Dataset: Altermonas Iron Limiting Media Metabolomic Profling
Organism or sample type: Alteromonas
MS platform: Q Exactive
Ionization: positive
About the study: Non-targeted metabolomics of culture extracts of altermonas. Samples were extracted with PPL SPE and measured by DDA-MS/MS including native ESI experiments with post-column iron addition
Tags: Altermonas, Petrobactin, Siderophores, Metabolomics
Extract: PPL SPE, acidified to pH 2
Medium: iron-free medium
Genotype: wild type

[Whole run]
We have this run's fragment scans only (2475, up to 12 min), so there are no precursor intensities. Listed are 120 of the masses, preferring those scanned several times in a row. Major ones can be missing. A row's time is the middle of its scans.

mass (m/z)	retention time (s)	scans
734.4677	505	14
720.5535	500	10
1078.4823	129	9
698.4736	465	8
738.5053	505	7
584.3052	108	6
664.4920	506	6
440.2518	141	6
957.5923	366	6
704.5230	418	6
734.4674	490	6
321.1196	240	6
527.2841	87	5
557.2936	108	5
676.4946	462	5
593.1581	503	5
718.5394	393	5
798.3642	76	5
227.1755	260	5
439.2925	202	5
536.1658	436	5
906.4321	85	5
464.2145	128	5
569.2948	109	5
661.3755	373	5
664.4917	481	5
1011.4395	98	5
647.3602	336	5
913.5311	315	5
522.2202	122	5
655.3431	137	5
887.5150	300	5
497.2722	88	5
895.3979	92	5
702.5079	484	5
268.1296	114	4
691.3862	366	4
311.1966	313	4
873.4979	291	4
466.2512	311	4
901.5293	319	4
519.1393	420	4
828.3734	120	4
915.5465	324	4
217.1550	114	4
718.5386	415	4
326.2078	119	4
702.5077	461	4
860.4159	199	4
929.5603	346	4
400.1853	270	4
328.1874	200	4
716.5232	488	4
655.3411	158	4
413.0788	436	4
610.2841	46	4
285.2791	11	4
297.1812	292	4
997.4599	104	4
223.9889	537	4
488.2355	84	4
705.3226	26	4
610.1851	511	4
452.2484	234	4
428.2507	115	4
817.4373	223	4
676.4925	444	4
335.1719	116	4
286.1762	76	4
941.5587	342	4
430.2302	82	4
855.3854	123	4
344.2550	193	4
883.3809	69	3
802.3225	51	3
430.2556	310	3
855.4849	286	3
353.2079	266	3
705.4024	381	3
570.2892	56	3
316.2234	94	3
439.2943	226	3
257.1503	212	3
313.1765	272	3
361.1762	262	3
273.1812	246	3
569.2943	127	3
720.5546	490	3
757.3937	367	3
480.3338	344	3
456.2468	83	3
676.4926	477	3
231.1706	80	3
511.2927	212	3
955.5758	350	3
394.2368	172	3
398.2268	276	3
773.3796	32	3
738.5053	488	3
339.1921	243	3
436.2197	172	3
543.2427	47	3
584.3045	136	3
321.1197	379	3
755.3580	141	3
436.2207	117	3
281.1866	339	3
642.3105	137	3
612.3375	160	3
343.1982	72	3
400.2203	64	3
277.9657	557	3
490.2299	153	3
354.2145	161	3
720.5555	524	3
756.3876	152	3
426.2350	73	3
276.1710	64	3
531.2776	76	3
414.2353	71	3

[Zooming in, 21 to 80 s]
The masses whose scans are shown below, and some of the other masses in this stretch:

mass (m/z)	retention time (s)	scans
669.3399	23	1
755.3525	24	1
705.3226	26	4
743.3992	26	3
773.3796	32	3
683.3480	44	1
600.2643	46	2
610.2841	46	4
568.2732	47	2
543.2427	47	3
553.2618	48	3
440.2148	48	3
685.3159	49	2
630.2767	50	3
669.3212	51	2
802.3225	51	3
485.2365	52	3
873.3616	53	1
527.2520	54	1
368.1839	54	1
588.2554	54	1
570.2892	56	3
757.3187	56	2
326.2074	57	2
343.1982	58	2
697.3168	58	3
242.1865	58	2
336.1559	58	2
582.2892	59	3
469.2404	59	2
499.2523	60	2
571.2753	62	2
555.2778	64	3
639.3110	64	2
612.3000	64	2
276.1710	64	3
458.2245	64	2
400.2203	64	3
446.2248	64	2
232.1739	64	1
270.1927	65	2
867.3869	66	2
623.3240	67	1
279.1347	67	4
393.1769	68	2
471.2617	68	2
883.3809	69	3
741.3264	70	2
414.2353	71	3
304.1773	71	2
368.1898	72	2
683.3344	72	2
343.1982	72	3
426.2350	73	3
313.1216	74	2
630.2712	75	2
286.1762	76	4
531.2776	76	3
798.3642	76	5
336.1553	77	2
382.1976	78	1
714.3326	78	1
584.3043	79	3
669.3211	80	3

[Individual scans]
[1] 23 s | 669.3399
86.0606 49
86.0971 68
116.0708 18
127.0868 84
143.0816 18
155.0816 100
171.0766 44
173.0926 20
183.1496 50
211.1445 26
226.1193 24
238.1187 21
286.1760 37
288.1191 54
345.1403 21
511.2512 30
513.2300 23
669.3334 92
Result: By mass alone: 171.0766 C7H11N2O3+, 143.0816 C6H11N2O2+, 127.0868 C6H11N2O+, 116.0708 C5H10NO2+, 86.0971 C5H12N+, 86.0606 C4H8NO+. Commonly read as 86.0971 (leucine or isoleucine immonium), though other structures fit.

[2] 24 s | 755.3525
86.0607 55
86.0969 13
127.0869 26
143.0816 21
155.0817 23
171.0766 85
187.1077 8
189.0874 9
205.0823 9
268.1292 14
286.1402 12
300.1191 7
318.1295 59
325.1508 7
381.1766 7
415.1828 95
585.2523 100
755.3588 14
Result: By mass alone: 171.0766 C7H11N2O3+, 155.0817 C7H11N2O2+, 143.0816 C6H11N2O2+, 127.0869 C6H11N2O+, 86.0969 C5H12N+, 86.0607 C4H8NO+.

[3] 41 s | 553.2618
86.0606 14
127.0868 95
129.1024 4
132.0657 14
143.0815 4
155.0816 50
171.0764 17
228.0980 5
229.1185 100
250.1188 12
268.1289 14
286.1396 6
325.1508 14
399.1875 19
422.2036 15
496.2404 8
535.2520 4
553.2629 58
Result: [M+H]+ of C24H36N6O9; a weak lead is NCC(=O)N1CCCC1C(=O)N1CC(O)CC1C(=O)NCC(=O)N1CCCC1C(=O)N1CC(O)CC1C(=O)O or something close to it. Class: Carboxylic acids and derivatives.
Fragment ions:
m/z 86.0606 C4H8NO+
m/z 127.0868 C6H11N2O+
m/z 129.1024 C6H13N2O+
m/z 132.0657 C5H10NO3+
m/z 155.0816 C7H11N2O2+
m/z 171.0764 C7H11N2O3+
m/z 228.0980 C9H14N3O4+
m/z 229.1185 C10H17N2O4+
m/z 250.1188 C12H16N3O3+
m/z 268.1289 C12H18N3O4+
m/z 286.1396 C12H20N3O5+
m/z 399.1875 C17H27N4O7+ loss of C7H10N2O2
m/z 422.2036 C19H28N5O6+ loss of C5H9NO3
m/z 496.2404 C22H34N5O8+ loss of C2H3NO
m/z 553.2629 C24H37N6O9+ (precursor)

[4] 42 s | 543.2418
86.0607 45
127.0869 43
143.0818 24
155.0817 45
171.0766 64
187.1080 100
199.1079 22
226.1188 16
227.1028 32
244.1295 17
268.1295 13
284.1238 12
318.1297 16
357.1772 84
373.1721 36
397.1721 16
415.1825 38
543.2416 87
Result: Likely formula C22H34N6O10 ([M+H]+, ion C22H35N6O10+). A better scan would help confirm this.
Fragment ions:
m/z 86.0607 C4H8NO+
m/z 127.0869 C6H11N2O+
m/z 143.0818 C6H11N2O2+
m/z 155.0817 C7H11N2O2+
m/z 171.0766 C7H11N2O3+
m/z 187.1080 C8H15N2O3+
m/z 199.1079 C9H15N2O3+
m/z 226.1188 C10H16N3O3+
m/z 227.1028 C10H15N2O4+
m/z 244.1295 C10H18N3O4+
m/z 268.1295 C12H18N3O4+
m/z 284.1238 C12H18N3O5+
m/z 318.1297 C12H20N3O7+
m/z 373.1721 C15H25N4O7+ loss of C7H10N2O3
m/z 397.1721 C17H25N4O7+ loss of C5H10N2O3
m/z 415.1825 C17H27N4O8+ loss of C5H8N2O2
m/z 543.2416 C22H35N6O10+ (precursor)
Ranked candidates for C22H34N6O10 [M+H]+:
CC(NC(=O)C1CCCN1C(=O)CNC(=O)C1CC(O)CN1C(=O)C(CCC(=O)O)NC(=O)CN)C(=O)O (in silico): 0.14
not listed: 0.86

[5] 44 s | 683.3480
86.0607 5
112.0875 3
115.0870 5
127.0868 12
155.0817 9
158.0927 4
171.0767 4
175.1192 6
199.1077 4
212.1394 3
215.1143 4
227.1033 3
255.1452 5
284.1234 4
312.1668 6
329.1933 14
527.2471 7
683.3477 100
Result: By mass alone: 171.0767 C7H11N2O3+, 158.0927 C6H12N3O2+, 155.0817 C7H11N2O2+, 127.0868 C6H11N2O+, 115.0870 C5H11N2O+, 86.0607 C4H8NO+. Candidate ion formulas, none certain: C32H51N4O12+ 0.09.

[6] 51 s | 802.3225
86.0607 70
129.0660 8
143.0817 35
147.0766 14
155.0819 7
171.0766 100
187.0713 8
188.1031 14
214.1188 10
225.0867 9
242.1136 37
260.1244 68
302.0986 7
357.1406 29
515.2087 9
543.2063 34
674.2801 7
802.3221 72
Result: By mass alone: 171.0766 C7H11N2O3+, 155.0819 C7H11N2O2+, 147.0766 C5H11N2O3+, 143.0817 C6H11N2O2+, 129.0660 C5H9N2O2+, 86.0607 C4H8NO+.

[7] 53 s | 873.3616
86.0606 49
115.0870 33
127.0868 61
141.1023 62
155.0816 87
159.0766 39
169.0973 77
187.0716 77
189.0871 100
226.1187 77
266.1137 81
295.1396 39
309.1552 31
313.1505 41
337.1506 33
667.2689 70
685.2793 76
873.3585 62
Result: By mass alone: 159.0766 C6H11N2O3+, 127.0868 C6H11N2O+, 115.0870 C5H11N2O+, 86.0606 C4H8NO+.

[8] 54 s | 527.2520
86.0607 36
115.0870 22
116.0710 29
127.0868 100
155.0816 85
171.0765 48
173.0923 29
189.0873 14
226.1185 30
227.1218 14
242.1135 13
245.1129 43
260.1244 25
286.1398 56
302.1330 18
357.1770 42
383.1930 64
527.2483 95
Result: By mass alone: 173.0923 C7H13N2O3+, 171.0765 C7H11N2O3+, 127.0868 C6H11N2O+, 116.0710 C5H10NO2+, 115.0870 C5H11N2O+, 86.0607 C4H8NO+.

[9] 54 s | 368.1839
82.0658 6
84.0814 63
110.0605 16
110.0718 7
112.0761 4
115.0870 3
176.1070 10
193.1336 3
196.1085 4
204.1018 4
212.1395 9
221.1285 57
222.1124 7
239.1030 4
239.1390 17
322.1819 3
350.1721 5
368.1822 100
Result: By mass alone: 115.0870 C5H11N2O+, 112.0761 C6H10NO+, 110.0605 C6H8NO+, 84.0814 C5H10N+, 82.0658 C5H8N+. Commonly read as 84.0814 (lysine or pipecolate immonium), though other structures fit. Candidate ion formulas, none certain: C17H26N3O6+ 0.37.

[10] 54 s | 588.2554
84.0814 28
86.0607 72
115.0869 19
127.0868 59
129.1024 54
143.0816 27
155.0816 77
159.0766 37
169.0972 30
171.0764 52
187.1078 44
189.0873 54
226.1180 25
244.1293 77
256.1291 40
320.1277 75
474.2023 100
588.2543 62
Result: Ion formula probably C29H38N3O10+.
Fragment ions:
m/z 84.0814 C5H10N+
m/z 86.0607 C4H8NO+
m/z 115.0869 C5H11N2O+
m/z 127.0868 C6H11N2O+
m/z 129.1024 C6H13N2O+
m/z 143.0816 C6H11N2O2+
m/z 155.0816 C7H11N2O2+
m/z 159.0766 C6H11N2O3+
m/z 169.0972 C8H13N2O2+
m/z 171.0764 C7H11N2O3+
m/z 187.1078 C8H15N2O3+
m/z 189.0873 C7H13N2O4+
m/z 226.1180 C10H16N3O3+
m/z 244.1293 C10H18N3O4+
m/z 256.1291 C11H18N3O4+
m/z 320.1277 C20H18NO3+
m/z 474.2023 C27H28N3O5+
m/z 588.2543 C29H38N3O10+ (precursor)
Ranked candidates for C29H34N2O10 [M+NH4]+:
CON1OC=CC=C(N)C=CCC2CC(=O)OC(CO)C=CC(OC(C)=O)C(C)=CCc3cccc(c3C(=O)O2)O1: 0.14
CON1OC=CC=C(N)C=CCC2CC(=O)OC(COC(C)=O)C=CC(O)C(C)=CCc3cccc(c3C(=O)O2)O1: 0.05
not listed: 0.81

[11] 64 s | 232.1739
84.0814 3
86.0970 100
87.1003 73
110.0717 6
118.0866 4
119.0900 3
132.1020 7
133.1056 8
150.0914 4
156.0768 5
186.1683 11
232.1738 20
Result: Likely formula C11H22N2O3 ([M+H]+, ion C11H23N2O3+). Class: Carboxylic acids and derivatives. The selected precursor is its M+1 isotope peak.

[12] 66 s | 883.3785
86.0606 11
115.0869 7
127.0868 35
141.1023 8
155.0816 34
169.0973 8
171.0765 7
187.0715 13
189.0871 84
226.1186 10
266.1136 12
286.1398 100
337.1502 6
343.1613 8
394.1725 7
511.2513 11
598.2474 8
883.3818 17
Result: Likely formula C36H54N10O16 ([M+H]+, ion C36H55N10O16+).
Fragment ions:
m/z 86.0606 C4H8NO+
m/z 115.0869 C5H11N2O+
m/z 127.0868 C6H11N2O+
m/z 141.1023 C7H13N2O+
m/z 155.0816 C7H11N2O2+
m/z 169.0973 C8H13N2O2+
m/z 171.0765 C7H11N2O3+
m/z 187.0715 C7H11N2O4+
m/z 189.0871 C7H13N2O4+
m/z 226.1186 C10H16N3O3+
m/z 266.1136 C12H16N3O4+
m/z 286.1398 C12H20N3O5+
m/z 883.3818 C36H55N10O16+ (precursor)

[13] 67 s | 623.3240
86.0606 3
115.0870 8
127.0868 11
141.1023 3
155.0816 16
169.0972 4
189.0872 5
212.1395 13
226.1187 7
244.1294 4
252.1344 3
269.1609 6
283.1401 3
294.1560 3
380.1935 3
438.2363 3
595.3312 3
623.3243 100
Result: Neutral losses: CO to 595.3312. Candidate ion formulas, none certain: C37H43N4O5+ 0.56. Top candidate: [M+H]+ of C37H42N4O5. Under C37H43N4O5+: assigned ions: 595.3312 C36H43N4O4+, 283.1401 C12H19N4O4+, 269.1609 C12H21N4O3+, 252.1344 C12H18N3O3+, 244.1294 C10H18N3O4+, 226.1187 C10H16N3O3+, 212.1395 C10H18N3O2+, 189.0872 C7H13N2O4+, 169.0972 C8H13N2O2+, 155.0816 C7H11N2O2+, 141.1023 C7H13N2O+, 127.0868 C6H11N2O+, 115.0870 C5H11N2O+, 86.0606 C4H8NO+.

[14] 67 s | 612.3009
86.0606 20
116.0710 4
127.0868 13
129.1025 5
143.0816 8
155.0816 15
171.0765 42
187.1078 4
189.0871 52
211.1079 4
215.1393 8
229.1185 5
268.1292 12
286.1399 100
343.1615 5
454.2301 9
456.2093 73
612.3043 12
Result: Likely formula C26H41N7O10 ([M+H]+, ion C26H42N7O10+). A better scan would help confirm this.
Fragment ions:
m/z 86.0606 C4H8NO+
m/z 127.0868 C6H11N2O+
m/z 129.1025 C6H13N2O+
m/z 143.0816 C6H11N2O2+
m/z 155.0816 C7H11N2O2+
m/z 171.0765 C7H11N2O3+
m/z 187.1078 C8H15N2O3+
m/z 189.0871 C7H13N2O4+
m/z 215.1393 C10H19N2O3+
m/z 229.1185 C10H17N2O4+
m/z 268.1292 C12H18N3O4+
m/z 286.1399 C12H20N3O5+
m/z 454.2301 C20H32N5O7+ loss of C6H10N2O3
m/z 456.2093 C19H30N5O8+ loss of C7H12N2O2
m/z 612.3043 C26H42N7O10+ (precursor)

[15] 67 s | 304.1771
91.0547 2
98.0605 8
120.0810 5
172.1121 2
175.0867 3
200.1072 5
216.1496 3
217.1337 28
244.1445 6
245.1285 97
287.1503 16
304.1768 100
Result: [M+H]+ of C15H21N5O2; a weak lead is N=C(N)NCCCC1NC(=O)C(Cc2ccccc2)NC1=O or something close to it. Class: Carboxylic acids and derivatives.
Fragment ions:
m/z 98.0605 C5H8NO+
m/z 120.0810 C8H10N+ loss of C7H12N4O2
m/z 200.1072 C13H14NO+ loss of C2H8N4O
m/z 217.1337 C13H17N2O+ loss of C2H5N3O
m/z 244.1445 C14H18N3O+ loss of CH4N2O
m/z 245.1285 C14H17N2O2+ loss of CH5N3
m/z 287.1503 C15H19N4O2+ loss of NH3
m/z 304.1768 C15H22N5O2+ (precursor)

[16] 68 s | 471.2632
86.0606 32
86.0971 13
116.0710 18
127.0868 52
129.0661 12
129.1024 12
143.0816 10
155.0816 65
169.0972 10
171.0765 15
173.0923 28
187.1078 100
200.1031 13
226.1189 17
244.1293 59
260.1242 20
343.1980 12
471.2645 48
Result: By mass alone: 173.0923 C7H13N2O3+, 171.0765 C7H11N2O3+, 143.0816 C6H11N2O2+, 129.1024 C6H13N2O+, 129.0661 C5H9N2O2+, 127.0868 C6H11N2O+, 116.0710 C5H10NO2+, 86.0971 C5H12N+, 86.0606 C4H8NO+.

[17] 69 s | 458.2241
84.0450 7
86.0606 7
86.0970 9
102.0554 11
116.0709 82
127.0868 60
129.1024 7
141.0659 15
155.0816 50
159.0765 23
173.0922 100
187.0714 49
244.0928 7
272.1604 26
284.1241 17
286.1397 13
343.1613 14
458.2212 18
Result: Ion formula probably C19H32N5O8+. Another ion of the same compound would help confirm this.
Fragment ions:
m/z 84.0450 C4H6NO+
m/z 86.0606 C4H8NO+
m/z 86.0970 C5H12N+
m/z 102.0554 C4H8NO2+
m/z 116.0709 C5H10NO2+
m/z 127.0868 C6H11N2O+
m/z 129.1024 C6H13N2O+
m/z 141.0659 C6H9N2O2+
m/z 155.0816 C7H11N2O2+
m/z 159.0765 C6H11N2O3+
m/z 173.0922 C7H13N2O3+
m/z 187.0714 C7H11N2O4+
m/z 244.0928 C9H14N3O5+
m/z 272.1604 C12H22N3O4+ loss of C7H10N2O4
m/z 284.1241 C12H18N3O5+ loss of C7H14N2O3
m/z 286.1397 C12H20N3O5+ loss of C7H12N2O3
m/z 343.1613 C14H23N4O6+ loss of C5H9NO2
m/z 458.2212 C19H32N5O8+ (precursor)

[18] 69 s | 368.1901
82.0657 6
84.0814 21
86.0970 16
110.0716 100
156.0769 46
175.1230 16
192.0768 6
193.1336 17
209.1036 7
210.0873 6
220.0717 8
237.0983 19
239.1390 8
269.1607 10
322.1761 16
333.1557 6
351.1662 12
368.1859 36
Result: By mass alone: 156.0769 C6H10N3O2+, 86.0970 C5H12N+, 84.0814 C5H10N+, 82.0657 C5H8N+. Commonly read as 86.0970 (leucine or isoleucine immonium), 84.0814 (lysine or pipecolate immonium), though other structures fit. Candidate ion formulas, none certain: C14H27N5NaO5+ 0.14.

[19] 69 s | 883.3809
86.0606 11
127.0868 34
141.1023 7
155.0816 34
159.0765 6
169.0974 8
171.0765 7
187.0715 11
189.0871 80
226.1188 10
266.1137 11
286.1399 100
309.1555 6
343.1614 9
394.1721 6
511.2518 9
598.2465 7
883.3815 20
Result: Likely formula C36H54N10O16 ([M+H]+, ion C36H55N10O16+).
Fragment ions:
m/z 86.0606 C4H8NO+
m/z 127.0868 C6H11N2O+
m/z 141.1023 C7H13N2O+
m/z 155.0816 C7H11N2O2+
m/z 159.0765 C6H11N2O3+
m/z 169.0974 C8H13N2O2+
m/z 171.0765 C7H11N2O3+
m/z 187.0715 C7H11N2O4+
m/z 189.0871 C7H13N2O4+
m/z 226.1188 C10H16N3O3+
m/z 266.1137 C12H16N3O4+
m/z 286.1399 C12H20N3O5+
m/z 883.3815 C36H55N10O16+ (precursor)

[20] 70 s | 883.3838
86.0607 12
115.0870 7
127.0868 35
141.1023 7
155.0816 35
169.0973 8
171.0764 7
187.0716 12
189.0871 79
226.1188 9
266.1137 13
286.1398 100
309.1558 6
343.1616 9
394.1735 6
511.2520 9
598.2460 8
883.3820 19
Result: Likely formula C36H54N10O16 ([M+H]+, ion C36H55N10O16+).
Fragment ions:
m/z 86.0607 C4H8NO+
m/z 115.0870 C5H11N2O+
m/z 127.0868 C6H11N2O+
m/z 141.1023 C7H13N2O+
m/z 155.0816 C7H11N2O2+
m/z 169.0973 C8H13N2O2+
m/z 171.0764 C7H11N2O3+
m/z 187.0716 C7H11N2O4+
m/z 189.0871 C7H13N2O4+
m/z 226.1188 C10H16N3O3+
m/z 266.1137 C12H16N3O4+
m/z 286.1398 C12H20N3O5+
m/z 883.3820 C36H55N10O16+ (precursor)

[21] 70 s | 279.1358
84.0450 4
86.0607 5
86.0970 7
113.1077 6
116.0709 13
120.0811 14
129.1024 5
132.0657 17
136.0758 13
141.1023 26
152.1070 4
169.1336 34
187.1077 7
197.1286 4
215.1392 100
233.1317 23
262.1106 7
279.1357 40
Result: Ion formula probably C14H19N2O4+. Another ion of the same compound would help confirm this.

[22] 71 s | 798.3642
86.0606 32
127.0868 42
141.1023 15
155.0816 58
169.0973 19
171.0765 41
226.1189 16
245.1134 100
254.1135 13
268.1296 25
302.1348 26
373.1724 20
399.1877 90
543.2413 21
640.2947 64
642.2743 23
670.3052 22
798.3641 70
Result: By mass alone: 171.0765 C7H11N2O3+, 155.0816 C7H11N2O2+, 127.0868 C6H11N2O+, 86.0606 C4H8NO+.

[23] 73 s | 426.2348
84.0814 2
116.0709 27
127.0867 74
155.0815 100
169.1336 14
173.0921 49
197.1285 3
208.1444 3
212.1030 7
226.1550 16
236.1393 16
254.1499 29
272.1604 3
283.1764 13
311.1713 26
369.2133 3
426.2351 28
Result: Likely CC(C)C(NC(=O)C1CCCN1C(=O)CN)C(=O)NCC(=O)N1CCCC1C(=O)O or a close isomer (C19H31N5O6, [M+H]+). Class: Polypeptides.
Fragment ions:
m/z 116.0709 C5H10NO2+
m/z 127.0867 C6H11N2O+
m/z 155.0815 C7H11N2O2+
m/z 169.1336 C9H17N2O+
m/z 173.0921 C7H13N2O3+
m/z 212.1030 C9H14N3O3+
m/z 226.1550 C11H20N3O2+
m/z 236.1393 C12H18N3O2+ loss of C7H14N2O4
m/z 254.1499 C12H20N3O3+ loss of C7H12N2O3
m/z 283.1764 C13H23N4O3+ loss of C6H9NO3
m/z 311.1713 C14H23N4O4+ loss of C5H9NO2
m/z 426.2351 C19H32N5O6+ (precursor)

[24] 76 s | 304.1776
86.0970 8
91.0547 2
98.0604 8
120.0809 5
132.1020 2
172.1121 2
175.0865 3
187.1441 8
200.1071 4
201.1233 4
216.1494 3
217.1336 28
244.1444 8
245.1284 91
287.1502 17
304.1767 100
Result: [M+H]+ of C15H21N5O2; a weak lead is N=C(N)NCCCC1NC(=O)C(Cc2ccccc2)NC1=O or something close to it. Class: Carboxylic acids and derivatives.
Fragment ions:
m/z 86.0970 C5H12N+
m/z 98.0604 C5H8NO+
m/z 120.0809 C8H10N+ loss of C7H12N4O2
m/z 187.1441 C9H19N2O2+ loss of C6H3N3
m/z 200.1071 C13H14NO+ loss of C2H8N4O
m/z 217.1336 C13H17N2O+ loss of C2H5N3O
m/z 244.1444 C14H18N3O+ loss of CH4N2O
m/z 245.1284 C14H17N2O2+ loss of CH5N3
m/z 287.1502 C15H19N4O2+ loss of NH3
m/z 304.1767 C15H22N5O2+ (precursor)

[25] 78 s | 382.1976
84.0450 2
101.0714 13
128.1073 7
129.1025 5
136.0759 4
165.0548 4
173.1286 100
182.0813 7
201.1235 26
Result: [M+H]+ of C18H27N3O6; a weak lead is Thr-Val-Tyr, CC(C)C(NC(=O)C(N)C(C)O)C(=O)NC(Cc1ccc(O)cc1)C(=O)O or something close to it.
Fragment ions:
m/z 101.0714 C4H9N2O+
m/z 128.1073 C7H14NO+
m/z 129.1025 C6H13N2O+
m/z 136.0759 C8H10NO+
m/z 173.1286 C8H17N2O2+
m/z 182.0813 C9H12NO3+
m/z 201.1235 C9H17N2O3+ loss of C9H11NO3
Ranked candidates for C18H27N3O6 [M+H]+:
Thr-Val-Tyr, CC(C)C(NC(=O)C(N)C(C)O)C(=O)NC(Cc1ccc(O)cc1)C(=O)O: 0.40
not listed: 0.60

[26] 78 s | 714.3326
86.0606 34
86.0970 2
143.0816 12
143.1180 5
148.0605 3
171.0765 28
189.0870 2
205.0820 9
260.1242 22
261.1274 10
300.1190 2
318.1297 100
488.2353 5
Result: By mass alone: 171.0765 C7H11N2O3+, 143.1180 C7H15N2O+, 143.0816 C6H11N2O2+, 86.0606 C4H8NO+.

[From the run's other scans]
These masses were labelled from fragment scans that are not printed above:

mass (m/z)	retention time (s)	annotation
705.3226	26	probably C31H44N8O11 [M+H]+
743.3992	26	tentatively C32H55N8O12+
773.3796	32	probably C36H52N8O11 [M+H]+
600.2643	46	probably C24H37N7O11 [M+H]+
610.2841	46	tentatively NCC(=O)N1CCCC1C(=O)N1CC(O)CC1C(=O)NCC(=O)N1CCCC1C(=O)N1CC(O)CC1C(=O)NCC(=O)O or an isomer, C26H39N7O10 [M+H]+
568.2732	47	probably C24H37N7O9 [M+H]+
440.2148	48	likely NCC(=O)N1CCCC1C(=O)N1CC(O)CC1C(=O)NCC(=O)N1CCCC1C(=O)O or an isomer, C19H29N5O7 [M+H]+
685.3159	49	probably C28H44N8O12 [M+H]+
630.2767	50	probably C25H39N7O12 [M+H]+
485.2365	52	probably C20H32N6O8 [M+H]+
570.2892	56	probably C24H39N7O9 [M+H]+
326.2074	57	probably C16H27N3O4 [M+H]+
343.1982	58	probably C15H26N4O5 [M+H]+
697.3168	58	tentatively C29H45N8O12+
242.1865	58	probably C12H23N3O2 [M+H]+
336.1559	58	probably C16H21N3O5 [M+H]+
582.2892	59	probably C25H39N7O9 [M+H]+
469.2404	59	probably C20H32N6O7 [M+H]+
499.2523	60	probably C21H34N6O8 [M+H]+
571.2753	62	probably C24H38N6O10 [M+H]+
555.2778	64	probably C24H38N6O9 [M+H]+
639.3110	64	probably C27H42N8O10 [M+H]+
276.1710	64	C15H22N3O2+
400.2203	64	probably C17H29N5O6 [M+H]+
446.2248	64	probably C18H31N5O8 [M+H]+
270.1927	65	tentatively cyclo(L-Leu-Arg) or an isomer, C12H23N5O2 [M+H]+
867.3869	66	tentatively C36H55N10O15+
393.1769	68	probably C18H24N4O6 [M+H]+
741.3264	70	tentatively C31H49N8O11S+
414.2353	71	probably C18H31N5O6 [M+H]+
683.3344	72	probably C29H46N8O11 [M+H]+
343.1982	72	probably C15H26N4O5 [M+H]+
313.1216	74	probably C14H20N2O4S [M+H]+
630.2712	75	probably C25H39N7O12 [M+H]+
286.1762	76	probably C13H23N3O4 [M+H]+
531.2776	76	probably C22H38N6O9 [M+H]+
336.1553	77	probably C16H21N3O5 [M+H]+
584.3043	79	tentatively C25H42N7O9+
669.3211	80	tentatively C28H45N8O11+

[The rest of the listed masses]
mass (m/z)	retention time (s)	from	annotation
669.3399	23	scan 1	unknown
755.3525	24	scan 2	unknown
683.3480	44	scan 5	unknown
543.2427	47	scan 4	probably C22H34N6O10 [M+H]+
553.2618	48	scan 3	tentatively NCC(=O)N1CCCC1C(=O)N1CC(O)CC1C(=O)NCC(=O)N1CCCC1C(=O)N1CC(O)CC1C(=O)O or an isomer, C24H36N6O9 [M+H]+
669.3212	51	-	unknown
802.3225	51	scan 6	unknown
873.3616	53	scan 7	unknown
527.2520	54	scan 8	unknown
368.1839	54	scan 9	unknown
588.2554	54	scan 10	tentatively C29H38N3O10+
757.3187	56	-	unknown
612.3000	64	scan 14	probably C26H41N7O10 [M+H]+
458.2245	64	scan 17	tentatively C19H32N5O8+
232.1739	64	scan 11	perhaps an isotope peak of C11H23N2O3+
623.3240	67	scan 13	unknown
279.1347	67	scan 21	tentatively C14H19N2O4+
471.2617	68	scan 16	unknown
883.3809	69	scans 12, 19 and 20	probably C36H54N10O16 [M+H]+
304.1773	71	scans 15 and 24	tentatively N=C(N)NCCCC1NC(=O)C(Cc2ccccc2)NC1=O or an isomer, C15H21N5O2 [M+H]+
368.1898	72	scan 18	unknown
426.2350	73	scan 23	likely CC(C)C(NC(=O)C1CCCN1C(=O)CN)C(=O)NCC(=O)N1CCCC1C(=O)O or an isomer, C19H31N5O6 [M+H]+
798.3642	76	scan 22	unknown
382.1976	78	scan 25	tentatively Thr-Val-Tyr or an isomer, C18H27N3O6 [M+H]+
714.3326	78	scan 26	unknown